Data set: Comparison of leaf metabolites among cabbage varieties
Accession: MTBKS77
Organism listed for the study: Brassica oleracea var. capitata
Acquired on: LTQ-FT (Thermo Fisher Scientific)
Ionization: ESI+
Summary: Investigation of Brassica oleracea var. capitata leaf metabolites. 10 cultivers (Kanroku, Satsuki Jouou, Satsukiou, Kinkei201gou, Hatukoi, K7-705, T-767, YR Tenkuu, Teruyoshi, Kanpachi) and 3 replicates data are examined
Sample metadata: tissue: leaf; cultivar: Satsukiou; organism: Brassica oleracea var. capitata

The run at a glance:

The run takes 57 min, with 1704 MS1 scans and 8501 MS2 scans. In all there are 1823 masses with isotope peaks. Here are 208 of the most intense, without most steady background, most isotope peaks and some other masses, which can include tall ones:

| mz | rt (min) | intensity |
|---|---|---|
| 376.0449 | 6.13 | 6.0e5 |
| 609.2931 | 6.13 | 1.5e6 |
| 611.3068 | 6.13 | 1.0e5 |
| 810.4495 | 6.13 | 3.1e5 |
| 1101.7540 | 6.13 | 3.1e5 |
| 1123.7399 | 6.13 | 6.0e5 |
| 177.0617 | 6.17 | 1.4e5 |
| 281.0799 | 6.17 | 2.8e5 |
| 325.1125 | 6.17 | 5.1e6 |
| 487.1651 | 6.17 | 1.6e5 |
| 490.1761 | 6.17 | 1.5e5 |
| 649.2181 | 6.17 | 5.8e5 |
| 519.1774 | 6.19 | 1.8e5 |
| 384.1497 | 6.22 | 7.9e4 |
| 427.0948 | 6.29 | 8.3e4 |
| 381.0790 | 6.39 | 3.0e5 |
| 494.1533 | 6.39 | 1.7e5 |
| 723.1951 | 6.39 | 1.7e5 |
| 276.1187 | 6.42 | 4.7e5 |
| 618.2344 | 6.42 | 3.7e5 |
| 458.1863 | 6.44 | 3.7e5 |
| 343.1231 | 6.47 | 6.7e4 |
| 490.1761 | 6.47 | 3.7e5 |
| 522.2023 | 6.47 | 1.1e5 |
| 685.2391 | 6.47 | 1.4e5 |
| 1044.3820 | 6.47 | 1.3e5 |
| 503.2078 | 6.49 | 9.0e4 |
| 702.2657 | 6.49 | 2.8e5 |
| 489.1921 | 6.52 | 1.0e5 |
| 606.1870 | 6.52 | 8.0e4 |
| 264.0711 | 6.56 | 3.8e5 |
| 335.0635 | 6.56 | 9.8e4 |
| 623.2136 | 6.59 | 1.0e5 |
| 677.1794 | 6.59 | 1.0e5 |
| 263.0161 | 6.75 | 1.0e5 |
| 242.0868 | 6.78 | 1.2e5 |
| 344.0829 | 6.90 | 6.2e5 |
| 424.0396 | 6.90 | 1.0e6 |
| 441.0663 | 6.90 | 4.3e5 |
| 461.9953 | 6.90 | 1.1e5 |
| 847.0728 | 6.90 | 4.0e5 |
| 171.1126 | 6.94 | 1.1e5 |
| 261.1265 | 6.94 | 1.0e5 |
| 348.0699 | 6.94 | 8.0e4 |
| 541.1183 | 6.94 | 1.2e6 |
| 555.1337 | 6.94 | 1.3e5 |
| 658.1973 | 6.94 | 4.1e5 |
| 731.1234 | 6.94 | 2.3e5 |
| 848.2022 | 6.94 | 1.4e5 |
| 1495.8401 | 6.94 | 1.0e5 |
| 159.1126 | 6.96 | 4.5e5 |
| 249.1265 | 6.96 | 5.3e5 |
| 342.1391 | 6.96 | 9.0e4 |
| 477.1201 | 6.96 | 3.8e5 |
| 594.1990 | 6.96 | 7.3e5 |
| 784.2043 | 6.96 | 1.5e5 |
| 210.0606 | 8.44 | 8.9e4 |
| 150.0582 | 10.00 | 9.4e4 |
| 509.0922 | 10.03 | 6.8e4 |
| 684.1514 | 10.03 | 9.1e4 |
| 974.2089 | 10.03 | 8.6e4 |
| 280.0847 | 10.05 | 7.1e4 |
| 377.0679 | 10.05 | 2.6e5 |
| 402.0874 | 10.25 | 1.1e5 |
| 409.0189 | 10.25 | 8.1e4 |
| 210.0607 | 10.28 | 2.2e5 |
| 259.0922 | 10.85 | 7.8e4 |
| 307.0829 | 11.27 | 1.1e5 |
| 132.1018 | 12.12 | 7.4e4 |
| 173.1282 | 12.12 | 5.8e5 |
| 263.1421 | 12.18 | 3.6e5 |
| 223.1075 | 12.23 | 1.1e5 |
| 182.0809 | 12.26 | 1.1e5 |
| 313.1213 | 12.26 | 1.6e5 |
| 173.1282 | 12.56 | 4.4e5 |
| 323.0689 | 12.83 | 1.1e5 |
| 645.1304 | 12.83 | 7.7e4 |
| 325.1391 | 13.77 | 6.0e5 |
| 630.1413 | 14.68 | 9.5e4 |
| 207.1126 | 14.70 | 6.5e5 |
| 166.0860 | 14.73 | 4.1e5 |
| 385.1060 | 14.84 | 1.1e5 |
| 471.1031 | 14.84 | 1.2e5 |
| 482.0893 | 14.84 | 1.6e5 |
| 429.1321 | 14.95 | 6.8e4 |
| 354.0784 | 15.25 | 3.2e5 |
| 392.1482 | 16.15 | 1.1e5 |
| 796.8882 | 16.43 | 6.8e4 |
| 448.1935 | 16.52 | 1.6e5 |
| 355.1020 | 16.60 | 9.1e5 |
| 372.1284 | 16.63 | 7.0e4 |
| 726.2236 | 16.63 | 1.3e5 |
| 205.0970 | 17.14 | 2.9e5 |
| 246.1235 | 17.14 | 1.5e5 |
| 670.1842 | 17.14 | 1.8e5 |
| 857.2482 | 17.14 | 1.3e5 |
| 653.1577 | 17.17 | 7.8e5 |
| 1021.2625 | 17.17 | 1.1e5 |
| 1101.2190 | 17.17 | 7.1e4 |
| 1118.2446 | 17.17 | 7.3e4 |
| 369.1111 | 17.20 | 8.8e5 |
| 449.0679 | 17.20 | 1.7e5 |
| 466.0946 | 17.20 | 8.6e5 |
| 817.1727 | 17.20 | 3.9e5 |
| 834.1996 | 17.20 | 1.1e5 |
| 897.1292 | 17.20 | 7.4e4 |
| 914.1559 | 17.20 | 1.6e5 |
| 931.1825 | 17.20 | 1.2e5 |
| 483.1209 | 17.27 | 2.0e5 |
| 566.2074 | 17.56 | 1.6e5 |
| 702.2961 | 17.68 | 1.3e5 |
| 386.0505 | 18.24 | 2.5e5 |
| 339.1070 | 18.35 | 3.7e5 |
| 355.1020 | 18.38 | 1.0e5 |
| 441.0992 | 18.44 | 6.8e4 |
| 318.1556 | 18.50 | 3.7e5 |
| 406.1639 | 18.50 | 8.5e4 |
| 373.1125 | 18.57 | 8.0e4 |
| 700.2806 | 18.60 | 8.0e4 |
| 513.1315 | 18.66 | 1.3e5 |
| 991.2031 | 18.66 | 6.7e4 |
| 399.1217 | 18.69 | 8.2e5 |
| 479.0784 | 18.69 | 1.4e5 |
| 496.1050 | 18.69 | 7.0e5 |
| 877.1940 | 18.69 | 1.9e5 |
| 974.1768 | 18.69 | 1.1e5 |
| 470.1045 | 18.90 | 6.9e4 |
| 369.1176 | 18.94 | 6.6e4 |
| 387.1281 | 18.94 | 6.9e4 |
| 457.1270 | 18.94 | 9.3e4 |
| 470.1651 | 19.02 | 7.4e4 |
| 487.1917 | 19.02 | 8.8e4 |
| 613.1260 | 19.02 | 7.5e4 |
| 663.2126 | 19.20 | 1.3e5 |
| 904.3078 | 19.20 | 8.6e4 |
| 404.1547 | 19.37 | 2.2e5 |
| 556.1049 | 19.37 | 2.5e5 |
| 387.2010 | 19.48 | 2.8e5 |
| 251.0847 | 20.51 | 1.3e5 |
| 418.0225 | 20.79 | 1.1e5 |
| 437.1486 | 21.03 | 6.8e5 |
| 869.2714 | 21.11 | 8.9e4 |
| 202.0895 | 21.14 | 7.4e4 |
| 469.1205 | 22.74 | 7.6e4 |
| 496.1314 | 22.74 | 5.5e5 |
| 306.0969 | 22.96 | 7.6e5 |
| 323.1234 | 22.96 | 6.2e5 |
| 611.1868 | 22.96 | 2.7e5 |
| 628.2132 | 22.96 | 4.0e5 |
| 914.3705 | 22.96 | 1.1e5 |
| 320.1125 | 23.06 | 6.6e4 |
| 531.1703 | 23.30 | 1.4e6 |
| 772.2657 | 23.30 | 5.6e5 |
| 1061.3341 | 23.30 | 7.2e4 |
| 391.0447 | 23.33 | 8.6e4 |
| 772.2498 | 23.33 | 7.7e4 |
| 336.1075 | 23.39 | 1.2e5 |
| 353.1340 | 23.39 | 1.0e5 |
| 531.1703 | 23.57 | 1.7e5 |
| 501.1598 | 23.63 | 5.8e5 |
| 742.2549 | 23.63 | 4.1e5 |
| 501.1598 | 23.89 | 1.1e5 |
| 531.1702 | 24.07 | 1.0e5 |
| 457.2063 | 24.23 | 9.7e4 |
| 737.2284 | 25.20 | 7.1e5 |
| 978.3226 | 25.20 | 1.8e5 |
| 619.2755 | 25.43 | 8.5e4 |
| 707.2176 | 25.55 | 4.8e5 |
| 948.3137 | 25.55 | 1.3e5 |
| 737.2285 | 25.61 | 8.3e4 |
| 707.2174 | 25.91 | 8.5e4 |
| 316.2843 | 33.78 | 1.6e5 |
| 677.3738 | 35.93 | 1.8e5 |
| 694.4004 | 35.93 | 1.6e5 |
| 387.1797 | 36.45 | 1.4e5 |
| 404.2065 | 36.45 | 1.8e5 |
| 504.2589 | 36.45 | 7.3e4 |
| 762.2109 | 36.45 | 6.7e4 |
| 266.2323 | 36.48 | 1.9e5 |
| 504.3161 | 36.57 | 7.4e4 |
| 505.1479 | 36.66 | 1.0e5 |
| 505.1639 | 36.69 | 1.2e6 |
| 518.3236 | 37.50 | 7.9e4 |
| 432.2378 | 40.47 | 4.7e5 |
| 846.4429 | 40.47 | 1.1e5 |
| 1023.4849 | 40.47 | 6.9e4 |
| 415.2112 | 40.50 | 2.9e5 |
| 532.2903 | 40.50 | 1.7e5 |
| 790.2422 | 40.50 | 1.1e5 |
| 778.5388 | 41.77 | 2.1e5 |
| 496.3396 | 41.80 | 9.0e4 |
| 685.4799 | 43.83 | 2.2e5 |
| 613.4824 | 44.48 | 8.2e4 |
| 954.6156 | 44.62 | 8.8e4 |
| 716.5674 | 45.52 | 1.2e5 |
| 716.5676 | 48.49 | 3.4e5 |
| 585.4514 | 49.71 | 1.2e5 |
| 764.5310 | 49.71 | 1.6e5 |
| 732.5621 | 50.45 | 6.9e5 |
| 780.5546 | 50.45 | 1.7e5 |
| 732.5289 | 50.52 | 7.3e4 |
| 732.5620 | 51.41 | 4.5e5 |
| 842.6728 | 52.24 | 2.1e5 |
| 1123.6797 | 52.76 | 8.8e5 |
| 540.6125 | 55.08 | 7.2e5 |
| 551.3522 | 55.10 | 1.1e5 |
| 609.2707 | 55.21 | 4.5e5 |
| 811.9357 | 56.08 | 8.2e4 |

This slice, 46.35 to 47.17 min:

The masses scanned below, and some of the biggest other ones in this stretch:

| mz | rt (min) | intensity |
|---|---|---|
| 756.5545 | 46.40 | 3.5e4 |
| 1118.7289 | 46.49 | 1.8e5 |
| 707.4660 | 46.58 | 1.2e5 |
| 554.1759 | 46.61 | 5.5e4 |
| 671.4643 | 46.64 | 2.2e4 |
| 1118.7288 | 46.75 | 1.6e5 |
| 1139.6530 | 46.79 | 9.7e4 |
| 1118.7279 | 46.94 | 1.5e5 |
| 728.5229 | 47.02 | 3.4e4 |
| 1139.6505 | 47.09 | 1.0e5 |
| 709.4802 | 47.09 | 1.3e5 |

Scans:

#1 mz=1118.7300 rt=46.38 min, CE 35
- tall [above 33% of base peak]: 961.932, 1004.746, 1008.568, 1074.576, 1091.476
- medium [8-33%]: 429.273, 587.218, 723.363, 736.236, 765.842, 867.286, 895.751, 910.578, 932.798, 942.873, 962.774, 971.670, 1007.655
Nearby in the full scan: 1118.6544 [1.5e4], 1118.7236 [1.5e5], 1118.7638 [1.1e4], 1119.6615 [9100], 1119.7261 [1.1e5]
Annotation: Tentative composition C60H96N9O11+. Another ion of the same compound would help confirm this. Some main peaks are unassigned, so the spectrum may be mixed.

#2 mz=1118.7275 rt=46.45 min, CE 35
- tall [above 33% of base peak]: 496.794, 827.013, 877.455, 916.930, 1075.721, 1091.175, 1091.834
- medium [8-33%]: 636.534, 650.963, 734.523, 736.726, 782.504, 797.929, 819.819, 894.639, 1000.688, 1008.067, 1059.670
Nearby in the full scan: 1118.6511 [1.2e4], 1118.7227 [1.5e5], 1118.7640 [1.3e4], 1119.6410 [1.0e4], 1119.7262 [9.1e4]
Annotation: Tentative composition C60H96N9O11+. Another ion of the same compound would help confirm this. Some main peaks are unassigned, so the spectrum may be mixed.

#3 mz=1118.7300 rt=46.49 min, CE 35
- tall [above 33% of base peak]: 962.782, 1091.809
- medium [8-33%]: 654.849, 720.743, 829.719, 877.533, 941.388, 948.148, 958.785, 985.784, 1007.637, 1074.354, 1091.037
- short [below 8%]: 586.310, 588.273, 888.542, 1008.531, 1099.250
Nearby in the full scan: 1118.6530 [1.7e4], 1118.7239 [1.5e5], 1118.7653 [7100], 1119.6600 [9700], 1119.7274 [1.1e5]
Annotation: Tentative composition C60H96N9O11+. Another ion of the same compound would help confirm this. Some main peaks are unassigned, so the spectrum may be mixed.

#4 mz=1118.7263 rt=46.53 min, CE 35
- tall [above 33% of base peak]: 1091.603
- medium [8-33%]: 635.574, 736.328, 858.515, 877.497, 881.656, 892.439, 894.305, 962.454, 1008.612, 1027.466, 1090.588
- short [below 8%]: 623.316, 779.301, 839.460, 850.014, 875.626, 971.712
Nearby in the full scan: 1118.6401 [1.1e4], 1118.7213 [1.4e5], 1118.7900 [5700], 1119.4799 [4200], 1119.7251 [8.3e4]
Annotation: Tentative composition C60H96N9O11+. Another ion of the same compound would help confirm this. Some main peaks are unassigned, so the spectrum may be mixed.

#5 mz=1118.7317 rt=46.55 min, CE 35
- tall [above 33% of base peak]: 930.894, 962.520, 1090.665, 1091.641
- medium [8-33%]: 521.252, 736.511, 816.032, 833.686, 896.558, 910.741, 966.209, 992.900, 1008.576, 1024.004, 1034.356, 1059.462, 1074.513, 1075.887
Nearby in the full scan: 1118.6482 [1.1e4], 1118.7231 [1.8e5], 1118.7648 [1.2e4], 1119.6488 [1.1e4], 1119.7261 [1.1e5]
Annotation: Tentative composition C60H96N9O11+. Another ion of the same compound would help confirm this. Some main peaks are unassigned, so the spectrum may be mixed.

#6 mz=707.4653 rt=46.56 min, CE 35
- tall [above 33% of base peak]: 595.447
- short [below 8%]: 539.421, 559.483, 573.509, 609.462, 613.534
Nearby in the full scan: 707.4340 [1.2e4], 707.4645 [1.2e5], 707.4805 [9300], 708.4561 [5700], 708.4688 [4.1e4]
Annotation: Tentative composition C38H69NaO8P+. Another ion of the same compound would help confirm this. Estimated probability 0.52.

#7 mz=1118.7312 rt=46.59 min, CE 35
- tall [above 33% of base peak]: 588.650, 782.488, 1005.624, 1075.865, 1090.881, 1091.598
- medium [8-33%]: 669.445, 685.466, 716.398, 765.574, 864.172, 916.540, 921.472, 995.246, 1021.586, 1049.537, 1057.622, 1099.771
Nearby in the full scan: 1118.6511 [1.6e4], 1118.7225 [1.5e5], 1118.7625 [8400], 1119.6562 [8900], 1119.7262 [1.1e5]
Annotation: Tentative composition C60H96N9O11+. Another ion of the same compound would help confirm this. Some main peaks are unassigned, so the spectrum may be mixed.

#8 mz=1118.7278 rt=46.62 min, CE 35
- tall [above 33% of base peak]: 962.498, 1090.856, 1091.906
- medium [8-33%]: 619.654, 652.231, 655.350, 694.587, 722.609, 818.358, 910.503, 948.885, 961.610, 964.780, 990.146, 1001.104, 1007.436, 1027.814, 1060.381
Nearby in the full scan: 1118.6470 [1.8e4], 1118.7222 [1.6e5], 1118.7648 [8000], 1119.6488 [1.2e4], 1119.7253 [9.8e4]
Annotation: Tentative composition C60H96N9O11+. Another ion of the same compound would help confirm this. Some main peaks are unassigned, so the spectrum may be mixed.

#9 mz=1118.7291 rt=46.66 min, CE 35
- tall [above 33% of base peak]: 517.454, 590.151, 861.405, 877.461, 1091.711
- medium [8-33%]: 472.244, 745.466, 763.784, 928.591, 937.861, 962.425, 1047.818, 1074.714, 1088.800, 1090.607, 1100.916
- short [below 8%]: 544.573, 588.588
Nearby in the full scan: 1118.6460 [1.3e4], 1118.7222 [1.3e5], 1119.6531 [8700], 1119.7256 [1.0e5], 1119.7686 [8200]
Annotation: [M+NH4]+ of C60H92N8O11; a weak lead is Aureobasidin A, CCC(C)C1NC(=O)C2CCCN2C(=O)C(Cc2ccccc2)N(C)C(=O)C(Cc2ccccc2)NC(=O)C(C(C)C)N(C)C(=O)C(C(C)CC)OC(=O)C(C(C)(C)O)N(C)C(=O)C(CC(C)C)NC(=O)C(C(C)C)N(C)C1=O or something close to it. Another ion of the same compound would help confirm this. Estimated probability 0.52.
Peak formulas, by exact mass:
- 1091.711 C59H95N8O11+ (loss of HCN)

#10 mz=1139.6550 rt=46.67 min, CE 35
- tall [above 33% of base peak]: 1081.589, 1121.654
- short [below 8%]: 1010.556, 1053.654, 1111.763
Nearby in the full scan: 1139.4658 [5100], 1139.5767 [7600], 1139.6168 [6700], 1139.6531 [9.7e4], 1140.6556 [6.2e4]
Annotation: Likely Aureobasidin A, CCC(C)C1NC(=O)C2CCCN2C(=O)C(Cc2ccccc2)N(C)C(=O)C(Cc2ccccc2)NC(=O)C(C(C)C)N(C)C(=O)C(C(C)CC)OC(=O)C(C(C)(C)O)N(C)C(=O)C(CC(C)C)NC(=O)C(C(C)C)N(C)C1=O or a close isomer (C60H92N8O11, [M+K]+). Another ion of the same compound would help confirm this. Estimated probability 0.75.

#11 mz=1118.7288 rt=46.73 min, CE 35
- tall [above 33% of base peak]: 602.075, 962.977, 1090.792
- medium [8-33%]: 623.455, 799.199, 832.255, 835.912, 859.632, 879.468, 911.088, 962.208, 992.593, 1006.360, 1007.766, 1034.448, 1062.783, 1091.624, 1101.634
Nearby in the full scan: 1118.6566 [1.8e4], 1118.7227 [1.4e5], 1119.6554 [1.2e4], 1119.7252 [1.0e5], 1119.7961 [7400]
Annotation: The ion is C60H96N9O11+. Another ion of the same compound would help confirm this. Some main peaks are unassigned, so the spectrum may be mixed.

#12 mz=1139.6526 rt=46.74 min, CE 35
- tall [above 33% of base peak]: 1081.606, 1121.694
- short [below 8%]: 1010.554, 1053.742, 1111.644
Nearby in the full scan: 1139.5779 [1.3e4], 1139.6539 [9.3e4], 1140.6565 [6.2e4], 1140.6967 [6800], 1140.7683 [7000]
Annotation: Likely Aureobasidin A, CCC(C)C1NC(=O)C2CCCN2C(=O)C(Cc2ccccc2)N(C)C(=O)C(Cc2ccccc2)NC(=O)C(C(C)C)N(C)C(=O)C(C(C)CC)OC(=O)C(C(C)(C)O)N(C)C(=O)C(CC(C)C)NC(=O)C(C(C)C)N(C)C1=O or a close isomer (C60H92N8O11, [M+K]+). Another ion of the same compound would help confirm this. Estimated probability 0.81.

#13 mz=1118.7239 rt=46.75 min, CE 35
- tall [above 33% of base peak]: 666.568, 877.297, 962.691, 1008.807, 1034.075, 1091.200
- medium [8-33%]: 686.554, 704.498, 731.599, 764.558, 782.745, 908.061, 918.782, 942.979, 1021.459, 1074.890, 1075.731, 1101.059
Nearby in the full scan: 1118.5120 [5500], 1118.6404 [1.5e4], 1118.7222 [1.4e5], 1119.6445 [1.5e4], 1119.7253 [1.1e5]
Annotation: Tentative composition C60H96N9O11+. Another ion of the same compound would help confirm this. Some main peaks are unassigned, so the spectrum may be mixed.

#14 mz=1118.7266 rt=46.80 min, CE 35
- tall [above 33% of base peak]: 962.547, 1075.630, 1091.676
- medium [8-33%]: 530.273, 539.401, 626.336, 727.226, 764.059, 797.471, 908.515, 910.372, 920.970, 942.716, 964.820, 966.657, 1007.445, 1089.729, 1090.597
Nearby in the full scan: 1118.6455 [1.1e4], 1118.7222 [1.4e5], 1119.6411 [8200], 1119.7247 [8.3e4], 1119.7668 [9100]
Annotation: The ion is C60H96N9O11+. Another ion of the same compound would help confirm this. Some main peaks are unassigned, so the spectrum may be mixed.

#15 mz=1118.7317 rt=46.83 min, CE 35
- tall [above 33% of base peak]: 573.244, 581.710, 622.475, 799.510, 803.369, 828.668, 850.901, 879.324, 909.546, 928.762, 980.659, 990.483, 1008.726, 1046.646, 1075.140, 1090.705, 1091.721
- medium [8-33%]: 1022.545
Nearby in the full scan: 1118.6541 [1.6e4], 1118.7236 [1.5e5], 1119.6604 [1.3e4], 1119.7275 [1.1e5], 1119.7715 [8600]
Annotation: [M+NH4]+ of C60H92N8O11; a weak lead is Aureobasidin A, CCC(C)C1NC(=O)C2CCCN2C(=O)C(Cc2ccccc2)N(C)C(=O)C(Cc2ccccc2)NC(=O)C(C(C)C)N(C)C(=O)C(C(C)CC)OC(=O)C(C(C)(C)O)N(C)C(=O)C(CC(C)C)NC(=O)C(C(C)C)N(C)C1=O or something close to it. Another ion of the same compound would help confirm this. Estimated probability 0.50.
Peak formulas, by exact mass:
- 1091.721 C59H95N8O11+ (loss of HCN)
- 1046.646 C57H88N7O11+ (loss of C3H8N2)

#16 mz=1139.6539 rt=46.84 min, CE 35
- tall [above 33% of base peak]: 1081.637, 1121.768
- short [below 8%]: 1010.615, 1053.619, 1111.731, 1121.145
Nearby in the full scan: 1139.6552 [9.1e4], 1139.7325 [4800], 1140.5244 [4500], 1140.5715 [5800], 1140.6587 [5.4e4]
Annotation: Likely Aureobasidin A, CCC(C)C1NC(=O)C2CCCN2C(=O)C(Cc2ccccc2)N(C)C(=O)C(Cc2ccccc2)NC(=O)C(C(C)C)N(C)C(=O)C(C(C)CC)OC(=O)C(C(C)(C)O)N(C)C(=O)C(CC(C)C)NC(=O)C(C(C)C)N(C)C1=O or a close isomer (C60H92N8O11, [M+K]+). Another ion of the same compound would help confirm this. Estimated probability 0.86.

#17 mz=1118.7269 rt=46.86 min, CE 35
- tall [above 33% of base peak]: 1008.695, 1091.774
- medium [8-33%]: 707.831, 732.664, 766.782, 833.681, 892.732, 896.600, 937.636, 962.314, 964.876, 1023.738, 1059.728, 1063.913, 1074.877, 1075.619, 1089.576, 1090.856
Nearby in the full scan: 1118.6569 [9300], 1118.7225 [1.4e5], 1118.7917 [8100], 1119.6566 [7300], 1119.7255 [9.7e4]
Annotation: Tentative composition C60H96N9O11+. Another ion of the same compound would help confirm this. Some main peaks are unassigned, so the spectrum may be mixed.

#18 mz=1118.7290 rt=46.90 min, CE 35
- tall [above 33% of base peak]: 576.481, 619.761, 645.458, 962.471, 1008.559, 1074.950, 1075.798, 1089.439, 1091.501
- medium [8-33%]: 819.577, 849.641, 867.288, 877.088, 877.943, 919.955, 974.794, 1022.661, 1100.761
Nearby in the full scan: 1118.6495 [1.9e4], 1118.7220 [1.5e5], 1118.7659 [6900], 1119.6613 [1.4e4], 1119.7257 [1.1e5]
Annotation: The ion is C60H96N9O11+. Another ion of the same compound would help confirm this. Some main peaks are unassigned, so the spectrum may be mixed.

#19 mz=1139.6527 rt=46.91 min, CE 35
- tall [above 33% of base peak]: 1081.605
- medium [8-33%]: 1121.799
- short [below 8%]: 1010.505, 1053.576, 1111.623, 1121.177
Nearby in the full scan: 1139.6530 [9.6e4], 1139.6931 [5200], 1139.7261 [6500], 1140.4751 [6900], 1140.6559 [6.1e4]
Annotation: Likely Aureobasidin A, CCC(C)C1NC(=O)C2CCCN2C(=O)C(Cc2ccccc2)N(C)C(=O)C(Cc2ccccc2)NC(=O)C(C(C)C)N(C)C(=O)C(C(C)CC)OC(=O)C(C(C)(C)O)N(C)C(=O)C(CC(C)C)NC(=O)C(C(C)C)N(C)C1=O or a close isomer (C60H92N8O11, [M+K]+). Another ion of the same compound would help confirm this. Estimated probability 0.85.
Peak formulas, by exact mass:
- 1010.505 C52H73KN7O11+

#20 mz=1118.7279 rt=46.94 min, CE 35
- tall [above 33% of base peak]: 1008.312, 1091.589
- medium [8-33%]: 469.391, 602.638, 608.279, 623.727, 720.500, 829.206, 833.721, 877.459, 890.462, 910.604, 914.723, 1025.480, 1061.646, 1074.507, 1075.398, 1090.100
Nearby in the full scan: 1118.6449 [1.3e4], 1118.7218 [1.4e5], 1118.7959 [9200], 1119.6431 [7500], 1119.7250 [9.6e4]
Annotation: Tentative composition C60H96N9O11+. Another ion of the same compound would help confirm this. Some main peaks are unassigned, so the spectrum may be mixed.

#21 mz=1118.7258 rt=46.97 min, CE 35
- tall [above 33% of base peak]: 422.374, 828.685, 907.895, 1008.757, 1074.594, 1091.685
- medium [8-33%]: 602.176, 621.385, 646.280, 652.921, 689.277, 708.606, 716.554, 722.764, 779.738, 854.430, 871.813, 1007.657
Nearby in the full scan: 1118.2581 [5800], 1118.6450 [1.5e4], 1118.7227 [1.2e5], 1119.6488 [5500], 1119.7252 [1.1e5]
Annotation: Tentative composition C60H96N9O11+. Another ion of the same compound would help confirm this. Some main peaks are unassigned, so the spectrum may be mixed.

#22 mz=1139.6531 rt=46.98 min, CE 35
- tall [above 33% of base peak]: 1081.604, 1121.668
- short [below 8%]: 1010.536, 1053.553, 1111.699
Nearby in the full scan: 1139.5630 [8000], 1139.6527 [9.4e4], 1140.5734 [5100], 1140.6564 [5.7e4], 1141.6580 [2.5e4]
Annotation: [M+K]+ of C60H92N8O11; a weak lead is Aureobasidin A, CCC(C)C1NC(=O)C2CCCN2C(=O)C(Cc2ccccc2)N(C)C(=O)C(Cc2ccccc2)NC(=O)C(C(C)C)N(C)C(=O)C(C(C)CC)OC(=O)C(C(C)(C)O)N(C)C(=O)C(CC(C)C)NC(=O)C(C(C)C)N(C)C1=O or something close to it. Another ion of the same compound would help confirm this. Estimated probability 0.66.

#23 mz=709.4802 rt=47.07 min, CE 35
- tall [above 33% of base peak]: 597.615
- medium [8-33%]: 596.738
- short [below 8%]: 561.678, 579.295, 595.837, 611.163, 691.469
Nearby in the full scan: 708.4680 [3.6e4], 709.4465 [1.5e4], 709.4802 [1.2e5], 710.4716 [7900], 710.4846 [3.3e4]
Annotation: Tentative composition C40H70O8P+. A better scan would help confirm this. Some main peaks are unassigned, so the spectrum may be mixed.

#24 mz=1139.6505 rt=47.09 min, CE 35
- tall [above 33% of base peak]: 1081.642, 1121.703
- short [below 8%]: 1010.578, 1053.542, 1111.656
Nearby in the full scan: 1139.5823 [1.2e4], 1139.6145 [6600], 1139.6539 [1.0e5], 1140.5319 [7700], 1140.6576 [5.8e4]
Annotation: Likely Aureobasidin A, CCC(C)C1NC(=O)C2CCCN2C(=O)C(Cc2ccccc2)N(C)C(=O)C(Cc2ccccc2)NC(=O)C(C(C)C)N(C)C(=O)C(C(C)CC)OC(=O)C(C(C)(C)O)N(C)C(=O)C(CC(C)C)NC(=O)C(C(C)C)N(C)C1=O or a close isomer (C60H92N8O11, [M+K]+). Another ion of the same compound would help confirm this. Estimated probability 0.72.

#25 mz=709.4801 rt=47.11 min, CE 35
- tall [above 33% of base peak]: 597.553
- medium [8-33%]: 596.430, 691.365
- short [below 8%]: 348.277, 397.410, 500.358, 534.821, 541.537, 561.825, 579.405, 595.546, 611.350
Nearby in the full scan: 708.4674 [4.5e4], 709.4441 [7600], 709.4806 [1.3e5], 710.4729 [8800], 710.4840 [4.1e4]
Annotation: Tentative composition C40H70O8P+. A better scan would help confirm this. Some main peaks are unassigned, so the spectrum may be mixed.

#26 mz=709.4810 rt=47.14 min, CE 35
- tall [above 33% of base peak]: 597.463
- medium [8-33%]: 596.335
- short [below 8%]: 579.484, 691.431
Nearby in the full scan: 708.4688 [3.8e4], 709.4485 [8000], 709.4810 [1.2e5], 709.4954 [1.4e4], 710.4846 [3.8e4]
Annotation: Tentative composition C40H70O8P+. A better scan would help confirm this. Estimated probability 0.70.
Possible structures for C40H69O8P [M+H]+ (probability):
- 0.11 CCC=CCC=CCC=CCC=CCCCCCCCCC(=O)OC(COC(=O)CCCCCCCC=CCCCC)COP(=O)(O)OC
- 0.06 CCC=CCC=CCC=CCCCCCCCCCC(=O)OC(COC(=O)CCCCCCCC=CCC=CCCC)COP(=O)(O)OC
- 0.05 CCC=CCC=CCC=CCCCCCC(=O)OC(COC(=O)CCCCCCCCCC=CCC=CCCCCC)COP(=O)(O)OC
- 0.05 CCC=CCC=CCC=CCCCCCCCC(=O)OC(COC(=O)CCCCCCCC=CCC=CCCCCC)COP(=O)(O)OC
- 0.04 CCC=CCC=CCC=CCC=CCCCCCCC(=O)OC(COC(=O)CCCCCCCC=CCCCCCC)COP(=O)(O)OC
- 0.69 other
Peak formulas, by exact mass:
- 597.463 C35H66O5P+

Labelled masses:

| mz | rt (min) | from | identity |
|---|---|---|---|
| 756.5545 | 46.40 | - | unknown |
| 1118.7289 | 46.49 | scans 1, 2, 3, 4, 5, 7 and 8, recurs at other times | tentatively C60H96N9O11+ (the spectrum may be mixed) (perhaps background, or a peak's tail) |
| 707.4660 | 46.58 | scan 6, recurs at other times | tentatively C38H69NaO8P+ (perhaps background, or a peak's tail) |
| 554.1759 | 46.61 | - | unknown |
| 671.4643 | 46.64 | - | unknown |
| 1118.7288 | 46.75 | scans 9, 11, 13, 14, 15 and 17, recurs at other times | tentatively Aureobasidin A or an isomer, C60H92N8O11 [M+NH4]+ (perhaps background, or a peak's tail) |
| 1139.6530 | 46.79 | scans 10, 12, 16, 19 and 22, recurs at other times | likely Aureobasidin A or an isomer, C60H92N8O11 [M+K]+ (perhaps background, or a peak's tail) |
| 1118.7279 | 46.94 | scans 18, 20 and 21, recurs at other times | probably C60H96N9O11+ (the spectrum may be mixed) (perhaps background, or a peak's tail) |
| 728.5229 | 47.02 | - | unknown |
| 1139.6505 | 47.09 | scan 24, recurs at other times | likely Aureobasidin A or an isomer, C60H92N8O11 [M+K]+ (perhaps background, or a peak's tail) |
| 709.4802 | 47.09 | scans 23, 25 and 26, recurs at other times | tentatively C40H70O8P+ (the spectrum may be mixed) (perhaps background, or a peak's tail) |